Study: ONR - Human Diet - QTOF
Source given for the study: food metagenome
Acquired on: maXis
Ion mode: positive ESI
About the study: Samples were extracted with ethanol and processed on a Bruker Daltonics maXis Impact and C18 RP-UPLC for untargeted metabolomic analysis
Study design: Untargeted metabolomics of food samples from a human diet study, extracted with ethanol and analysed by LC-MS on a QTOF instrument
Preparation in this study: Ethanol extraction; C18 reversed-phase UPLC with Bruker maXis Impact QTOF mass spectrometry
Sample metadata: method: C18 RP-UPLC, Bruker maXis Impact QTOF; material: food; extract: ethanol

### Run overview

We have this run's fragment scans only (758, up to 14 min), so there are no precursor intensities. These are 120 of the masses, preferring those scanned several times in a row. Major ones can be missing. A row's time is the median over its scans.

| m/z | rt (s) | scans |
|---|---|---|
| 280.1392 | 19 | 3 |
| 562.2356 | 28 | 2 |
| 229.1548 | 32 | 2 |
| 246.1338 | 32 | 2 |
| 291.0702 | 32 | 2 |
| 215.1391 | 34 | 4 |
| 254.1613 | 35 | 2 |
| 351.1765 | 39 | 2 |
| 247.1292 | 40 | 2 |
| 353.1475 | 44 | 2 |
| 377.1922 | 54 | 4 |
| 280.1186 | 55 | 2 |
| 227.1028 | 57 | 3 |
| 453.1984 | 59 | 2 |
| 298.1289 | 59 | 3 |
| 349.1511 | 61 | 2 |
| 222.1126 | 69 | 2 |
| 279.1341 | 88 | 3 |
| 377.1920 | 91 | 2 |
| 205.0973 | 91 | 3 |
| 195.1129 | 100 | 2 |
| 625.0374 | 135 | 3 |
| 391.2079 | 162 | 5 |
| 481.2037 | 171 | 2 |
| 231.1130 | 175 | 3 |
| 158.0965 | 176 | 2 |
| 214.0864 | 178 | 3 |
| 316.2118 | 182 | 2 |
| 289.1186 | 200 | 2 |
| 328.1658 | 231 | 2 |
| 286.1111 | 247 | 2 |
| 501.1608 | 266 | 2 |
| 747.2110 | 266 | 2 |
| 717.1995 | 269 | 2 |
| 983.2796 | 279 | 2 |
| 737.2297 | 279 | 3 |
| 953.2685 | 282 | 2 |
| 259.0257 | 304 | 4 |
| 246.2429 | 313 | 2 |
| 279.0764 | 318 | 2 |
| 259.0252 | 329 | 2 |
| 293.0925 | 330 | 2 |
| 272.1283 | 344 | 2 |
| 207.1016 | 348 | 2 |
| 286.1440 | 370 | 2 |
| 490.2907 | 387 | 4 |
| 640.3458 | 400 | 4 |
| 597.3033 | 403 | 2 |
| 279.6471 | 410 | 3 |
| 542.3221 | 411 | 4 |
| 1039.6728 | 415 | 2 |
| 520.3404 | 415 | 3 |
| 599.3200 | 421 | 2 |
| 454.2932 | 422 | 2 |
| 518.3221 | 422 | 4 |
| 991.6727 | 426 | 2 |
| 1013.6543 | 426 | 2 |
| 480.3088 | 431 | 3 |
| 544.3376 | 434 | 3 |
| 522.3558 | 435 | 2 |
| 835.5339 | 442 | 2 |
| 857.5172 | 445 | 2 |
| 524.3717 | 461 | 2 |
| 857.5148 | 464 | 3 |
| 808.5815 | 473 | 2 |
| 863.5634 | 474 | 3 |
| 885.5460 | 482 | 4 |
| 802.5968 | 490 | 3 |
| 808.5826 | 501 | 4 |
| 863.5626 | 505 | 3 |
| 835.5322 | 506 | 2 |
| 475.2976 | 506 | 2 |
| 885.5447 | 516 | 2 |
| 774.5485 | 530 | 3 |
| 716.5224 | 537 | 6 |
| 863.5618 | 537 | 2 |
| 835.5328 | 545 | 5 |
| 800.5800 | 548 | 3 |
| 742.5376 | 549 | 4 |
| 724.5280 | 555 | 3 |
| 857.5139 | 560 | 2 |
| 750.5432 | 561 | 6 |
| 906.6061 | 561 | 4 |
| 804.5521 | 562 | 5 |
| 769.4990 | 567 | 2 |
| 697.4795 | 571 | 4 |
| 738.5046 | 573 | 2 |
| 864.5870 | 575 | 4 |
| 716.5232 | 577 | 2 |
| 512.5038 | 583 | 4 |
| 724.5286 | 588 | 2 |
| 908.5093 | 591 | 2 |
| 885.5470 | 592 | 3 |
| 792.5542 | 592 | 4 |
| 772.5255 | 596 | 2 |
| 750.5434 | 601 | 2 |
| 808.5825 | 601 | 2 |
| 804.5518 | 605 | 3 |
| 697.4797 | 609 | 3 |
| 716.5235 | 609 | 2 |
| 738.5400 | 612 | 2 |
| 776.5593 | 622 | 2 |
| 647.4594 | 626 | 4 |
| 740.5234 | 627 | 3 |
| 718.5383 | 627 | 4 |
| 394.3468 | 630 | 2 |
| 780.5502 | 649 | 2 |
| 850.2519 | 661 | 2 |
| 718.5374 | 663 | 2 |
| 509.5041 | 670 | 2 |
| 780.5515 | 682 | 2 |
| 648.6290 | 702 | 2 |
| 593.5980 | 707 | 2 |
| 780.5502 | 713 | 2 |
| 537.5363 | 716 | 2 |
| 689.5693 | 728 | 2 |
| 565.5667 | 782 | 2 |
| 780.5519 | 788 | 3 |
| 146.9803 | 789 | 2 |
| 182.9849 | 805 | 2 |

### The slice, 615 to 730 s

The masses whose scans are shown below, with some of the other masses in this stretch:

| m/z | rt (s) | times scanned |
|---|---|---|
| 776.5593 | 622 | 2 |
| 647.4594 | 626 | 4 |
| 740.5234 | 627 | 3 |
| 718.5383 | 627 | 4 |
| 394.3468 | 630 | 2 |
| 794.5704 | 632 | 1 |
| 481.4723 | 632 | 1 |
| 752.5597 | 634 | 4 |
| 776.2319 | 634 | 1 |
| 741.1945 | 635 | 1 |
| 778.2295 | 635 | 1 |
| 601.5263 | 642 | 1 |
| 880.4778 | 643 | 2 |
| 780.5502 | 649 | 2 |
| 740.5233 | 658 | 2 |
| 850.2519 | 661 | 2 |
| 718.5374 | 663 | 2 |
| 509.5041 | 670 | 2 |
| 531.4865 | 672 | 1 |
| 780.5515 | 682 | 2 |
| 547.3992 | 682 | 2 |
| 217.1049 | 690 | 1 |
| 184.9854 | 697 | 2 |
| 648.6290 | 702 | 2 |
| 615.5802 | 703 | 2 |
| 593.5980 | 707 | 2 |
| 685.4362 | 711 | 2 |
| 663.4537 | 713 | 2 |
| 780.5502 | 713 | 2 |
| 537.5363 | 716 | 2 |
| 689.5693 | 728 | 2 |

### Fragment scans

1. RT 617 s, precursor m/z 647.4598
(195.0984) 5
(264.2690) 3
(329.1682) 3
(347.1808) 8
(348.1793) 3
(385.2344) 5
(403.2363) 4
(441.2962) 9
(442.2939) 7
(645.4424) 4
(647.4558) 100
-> The ion is C42H64O3P+.

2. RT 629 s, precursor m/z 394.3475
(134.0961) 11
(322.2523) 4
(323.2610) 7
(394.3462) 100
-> Likely DODPA, CC(C)(C)CC(C)(C)c1ccc(Nc2ccc(C(C)(C)CC(C)(C)C)cc2)cc1 (C28H43N, [M+H]+). (p = 0.70).
Peak formulas, by exact mass:
  394.3462 = precursor
  323.2610 = C23H33N+•
  322.2523 = C23H32N+ (*C(C)(C)c1ccc(Nc2ccc(C(C)(C)CC(C)(C)C)cc2)cc1)
  134.0961 = C9H12N+
Chance of each structure for C28H43N [M+H]+:
  DODPA, CC(C)(C)CC(C)(C)c1ccc(Nc2ccc(C(C)(C)CC(C)(C)C)cc2)cc1, p=0.70
  CCCCCC(C)(C)c1ccc(Nc2ccc(C(C)(C)CCCCC)cc2)cc1, p=0.12
  CCC(C)(C)C(C)(C)c1ccc(Nc2ccc(C(C)(C)C(C)(C)CC)cc2)cc1, p=0.04
  other, p=0.14

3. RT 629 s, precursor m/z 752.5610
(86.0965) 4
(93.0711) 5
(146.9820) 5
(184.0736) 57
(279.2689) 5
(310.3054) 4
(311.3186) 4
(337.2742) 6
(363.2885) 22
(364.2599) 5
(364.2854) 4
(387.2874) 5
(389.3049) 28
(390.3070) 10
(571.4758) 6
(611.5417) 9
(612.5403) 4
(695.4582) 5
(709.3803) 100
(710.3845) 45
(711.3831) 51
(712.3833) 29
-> Tentative composition C43H79NO7P+. Some main peaks are unassigned, so the spectrum may be mixed.

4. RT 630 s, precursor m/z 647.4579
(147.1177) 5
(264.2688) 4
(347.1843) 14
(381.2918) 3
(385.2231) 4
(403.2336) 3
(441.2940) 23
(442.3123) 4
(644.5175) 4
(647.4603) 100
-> The ion is C42H64O3P+. This scan alone may not settle the call.

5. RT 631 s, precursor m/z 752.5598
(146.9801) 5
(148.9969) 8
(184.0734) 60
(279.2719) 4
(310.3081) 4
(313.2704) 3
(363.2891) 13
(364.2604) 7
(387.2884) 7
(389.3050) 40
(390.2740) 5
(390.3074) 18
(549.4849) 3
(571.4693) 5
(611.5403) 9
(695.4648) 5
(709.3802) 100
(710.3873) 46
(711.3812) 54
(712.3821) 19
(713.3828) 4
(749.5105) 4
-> Tentative composition C43H79NO7P+. Some main peaks are unassigned, so the spectrum may be mixed.

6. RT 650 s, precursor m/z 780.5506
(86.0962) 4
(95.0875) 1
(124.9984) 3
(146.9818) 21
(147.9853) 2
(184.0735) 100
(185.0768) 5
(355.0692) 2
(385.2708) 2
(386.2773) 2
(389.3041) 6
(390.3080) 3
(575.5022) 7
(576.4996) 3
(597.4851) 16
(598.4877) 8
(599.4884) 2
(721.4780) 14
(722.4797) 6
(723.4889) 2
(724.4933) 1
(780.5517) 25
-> Tentative composition C42H80NNaO8P+. (p = 0.62).
Peak formulas, by exact mass:
  780.5517 = precursor
  721.4780 = C39H71NaO8P+ (loss of C3H9N)
  146.9818 = C2H5NaO4P+

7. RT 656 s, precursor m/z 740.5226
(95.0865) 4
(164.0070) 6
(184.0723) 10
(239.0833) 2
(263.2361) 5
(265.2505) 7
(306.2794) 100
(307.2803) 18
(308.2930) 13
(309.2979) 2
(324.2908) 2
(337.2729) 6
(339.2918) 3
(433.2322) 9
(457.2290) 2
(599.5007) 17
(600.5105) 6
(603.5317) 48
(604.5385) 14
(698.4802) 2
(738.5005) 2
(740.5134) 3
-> Tentative composition C39H76NNaO8P+. This scan alone may not settle the call. (p = 0.70).
Peak formulas, by exact mass:
  740.5134 = precursor
  603.5317 = C37H72NaO4+
  599.5007 = C37H68NaO4+
  433.2322 = C19H39NaO7P+
  337.2729 = C21H37O3+
  308.2930 = C18H39NNaO+
  306.2794 = C20H36NO+
  265.2505 = C16H34NaO+

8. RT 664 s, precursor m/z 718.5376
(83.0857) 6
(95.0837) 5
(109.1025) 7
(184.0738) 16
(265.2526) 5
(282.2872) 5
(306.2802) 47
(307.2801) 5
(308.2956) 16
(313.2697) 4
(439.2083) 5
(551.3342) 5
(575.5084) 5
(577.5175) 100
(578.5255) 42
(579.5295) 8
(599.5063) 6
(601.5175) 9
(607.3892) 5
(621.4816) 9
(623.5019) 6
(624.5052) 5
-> The ion is C39H77NO8P+. (p = 0.98). Class: Glycerophospholipids.
Peak formulas, by exact mass:
  623.5019 = C34H72O7P+ (loss of C5H5NO)
  308.2956 = C20H38NO+
  306.2802 = C20H36NO+
  265.2526 = C18H33O+
  184.0738 = C5H15NO4P+
  83.0857 = C6H11+

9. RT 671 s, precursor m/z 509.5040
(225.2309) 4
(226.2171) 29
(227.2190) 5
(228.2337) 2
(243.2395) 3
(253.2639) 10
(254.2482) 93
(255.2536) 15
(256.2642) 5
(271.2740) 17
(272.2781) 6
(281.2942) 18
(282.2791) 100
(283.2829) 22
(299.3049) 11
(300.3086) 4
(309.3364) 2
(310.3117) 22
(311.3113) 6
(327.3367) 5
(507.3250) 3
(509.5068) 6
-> Tentatively N-[2-(tetradecanoylamino)ethyl]hexadecanamide, CCCCCCCCCCCCCCCC(=O)NCCNC(=O)CCCCCCCCCCCCC or a related isomer (C32H64N2O2, [M+H]+). (p = 0.50). Class: Fatty Acyls.
Peak formulas, by exact mass:
  509.5068 = precursor
  327.3367 = C20H43N2O+
  282.2791 = C18H36NO+
  271.2740 = C16H35N2O+
  256.2642 = C16H34NO+
  254.2482 = C16H32NO+
  253.2639 = C16H33N2+
  226.2171 = C14H28NO+

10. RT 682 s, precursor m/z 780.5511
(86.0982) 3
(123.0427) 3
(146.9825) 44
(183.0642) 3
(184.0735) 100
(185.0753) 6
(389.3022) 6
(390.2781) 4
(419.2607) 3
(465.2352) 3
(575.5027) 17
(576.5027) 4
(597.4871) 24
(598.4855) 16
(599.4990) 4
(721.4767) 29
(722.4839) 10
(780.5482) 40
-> Tentative composition C42H80NNaO8P+. (p = 0.62). Class: Glycerophospholipids.
Peak formulas, by exact mass:
  780.5482 = precursor
  721.4767 = C39H71NaO8P+ (loss of C3H9N)
  389.3022 = C23H42NaO3+
  146.9825 = C2H5NaO4P+

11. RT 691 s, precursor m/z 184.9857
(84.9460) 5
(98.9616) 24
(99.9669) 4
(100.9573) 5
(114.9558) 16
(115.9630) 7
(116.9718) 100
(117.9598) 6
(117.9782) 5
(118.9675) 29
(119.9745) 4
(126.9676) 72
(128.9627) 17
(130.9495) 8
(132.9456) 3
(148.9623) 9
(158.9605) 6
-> Likely inorganic or metal-containing ion. (p = 0.80)

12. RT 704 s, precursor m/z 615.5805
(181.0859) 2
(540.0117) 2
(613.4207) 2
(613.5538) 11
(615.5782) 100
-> The ion is C38H76N2NaO2+. Another ion of the same compound would help confirm this.

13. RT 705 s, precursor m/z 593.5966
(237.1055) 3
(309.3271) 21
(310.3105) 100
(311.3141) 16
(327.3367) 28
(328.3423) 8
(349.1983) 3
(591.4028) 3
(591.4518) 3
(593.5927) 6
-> [M+H]+ of C38H76N2O2; probably CCCCCCCCCCCCCCCCCC(=O)NCCNC(=O)CCCCCCCCCCCCCCCCC or a near isomer. (p = 0.75). Class: Fatty Acyls.
Peak formulas, by exact mass:
  593.5927 = precursor
  327.3367 = C20H43N2O+
  310.3105 = C20H40NO+
  309.3271 = C20H41N2+

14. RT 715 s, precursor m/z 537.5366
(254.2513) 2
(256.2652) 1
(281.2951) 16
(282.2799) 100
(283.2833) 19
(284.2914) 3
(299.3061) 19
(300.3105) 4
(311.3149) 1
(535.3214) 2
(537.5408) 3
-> Tentatively N-[2-(hexadecanoylamino)ethyl]hexadecanamide, CCCCCCCCCCCCCCCC(=O)NCCNC(=O)CCCCCCCCCCCCCCC or a related isomer (C34H68N2O2, [M+H]+). (p = 0.68). Class: Fatty Acyls.
Peak formulas, by exact mass:
  537.5408 = precursor
  299.3061 = C18H39N2O+
  282.2799 = C18H36NO+
  281.2951 = C18H37N2+

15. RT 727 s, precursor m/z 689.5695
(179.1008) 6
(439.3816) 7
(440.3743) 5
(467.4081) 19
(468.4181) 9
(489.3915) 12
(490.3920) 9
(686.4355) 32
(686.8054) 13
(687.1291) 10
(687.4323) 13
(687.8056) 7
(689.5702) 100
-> The ion is C41H78NaO6+.

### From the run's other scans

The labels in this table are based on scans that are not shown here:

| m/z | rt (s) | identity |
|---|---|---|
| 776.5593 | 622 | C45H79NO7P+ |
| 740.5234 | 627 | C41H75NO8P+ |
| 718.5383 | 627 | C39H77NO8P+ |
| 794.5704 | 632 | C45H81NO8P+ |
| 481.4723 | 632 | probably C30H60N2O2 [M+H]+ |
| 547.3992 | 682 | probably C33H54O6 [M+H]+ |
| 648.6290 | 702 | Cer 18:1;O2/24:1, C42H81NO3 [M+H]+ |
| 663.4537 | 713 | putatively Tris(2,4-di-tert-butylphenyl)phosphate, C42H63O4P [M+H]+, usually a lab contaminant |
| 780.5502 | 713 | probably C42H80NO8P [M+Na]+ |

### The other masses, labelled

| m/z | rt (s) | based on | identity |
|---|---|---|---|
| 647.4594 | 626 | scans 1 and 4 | probably C42H64O3P+ |
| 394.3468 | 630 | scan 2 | likely DODPA, C28H43N [M+H]+, usually a lab contaminant |
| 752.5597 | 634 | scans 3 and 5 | tentatively C43H79NO7P+ (the spectrum may be mixed) |
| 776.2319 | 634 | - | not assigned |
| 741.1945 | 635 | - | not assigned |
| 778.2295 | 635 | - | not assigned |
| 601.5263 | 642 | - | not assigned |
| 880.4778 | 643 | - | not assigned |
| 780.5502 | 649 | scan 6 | tentatively C42H80NNaO8P+ |
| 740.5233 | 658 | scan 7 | tentatively C39H76NNaO8P+ |
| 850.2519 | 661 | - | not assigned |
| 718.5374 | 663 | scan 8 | C39H77NO8P+ |
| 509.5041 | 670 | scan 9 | tentatively N-[2-(tetradecanoylamino)ethyl]hexadecanamide or an isomer, C32H64N2O2 [M+H]+, usually a lab contaminant |
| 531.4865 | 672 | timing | probably [M+Na]+ of the molecule that gives 509.5041 (C32H64N2O2), usually a lab contaminant |
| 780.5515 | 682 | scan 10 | tentatively C42H80NNaO8P+ |
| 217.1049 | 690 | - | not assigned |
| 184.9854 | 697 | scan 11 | probably an inorganic or metal-containing ion |
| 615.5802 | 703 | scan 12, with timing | probably [M+Na]+ of the molecule that gives 593.5980 (C38H76N2O2), usually a lab contaminant |
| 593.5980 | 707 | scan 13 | likely CCCCCCCCCCCCCCCCCC(=O)NCCNC(=O)CCCCCCCCCCCCCCCCC or an isomer, C38H76N2O2 [M+H]+, usually a lab contaminant |
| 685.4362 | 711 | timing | probably [M+Na]+ of the molecule that gives 663.4537 (putatively Tris(2,4-di-tert-butylphenyl)phosphate), usually a lab contaminant |
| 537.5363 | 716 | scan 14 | tentatively N-[2-(hexadecanoylamino)ethyl]hexadecanamide or an isomer, C34H68N2O2 [M+H]+, usually a lab contaminant |
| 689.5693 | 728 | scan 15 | probably C41H78NaO6+ |

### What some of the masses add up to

- At 670 s, 2 masses probably come from one molecule, tentatively N-[2-(tetradecanoylamino)ethyl]hexadecanamide or an isomer (C32H64N2O2), usually a lab contaminant: 509.5041 [M+H]+ and 531.4865 [M+Na]+.
- At 707 s, 2 masses probably come from one molecule, likely CCCCCCCCCCCCCCCCCC(=O)NCCNC(=O)CCCCCCCCCCCCCCCCC or an isomer (C38H76N2O2), usually a lab contaminant: 593.5980 [M+H]+ and 615.5802 [M+Na]+.
- At 713 s, 2 masses probably come from one molecule, putatively Tris(2,4-di-tert-butylphenyl)phosphate (C42H63O4P), usually a lab contaminant: 663.4537 [M+H]+ and 685.4362 [M+Na]+.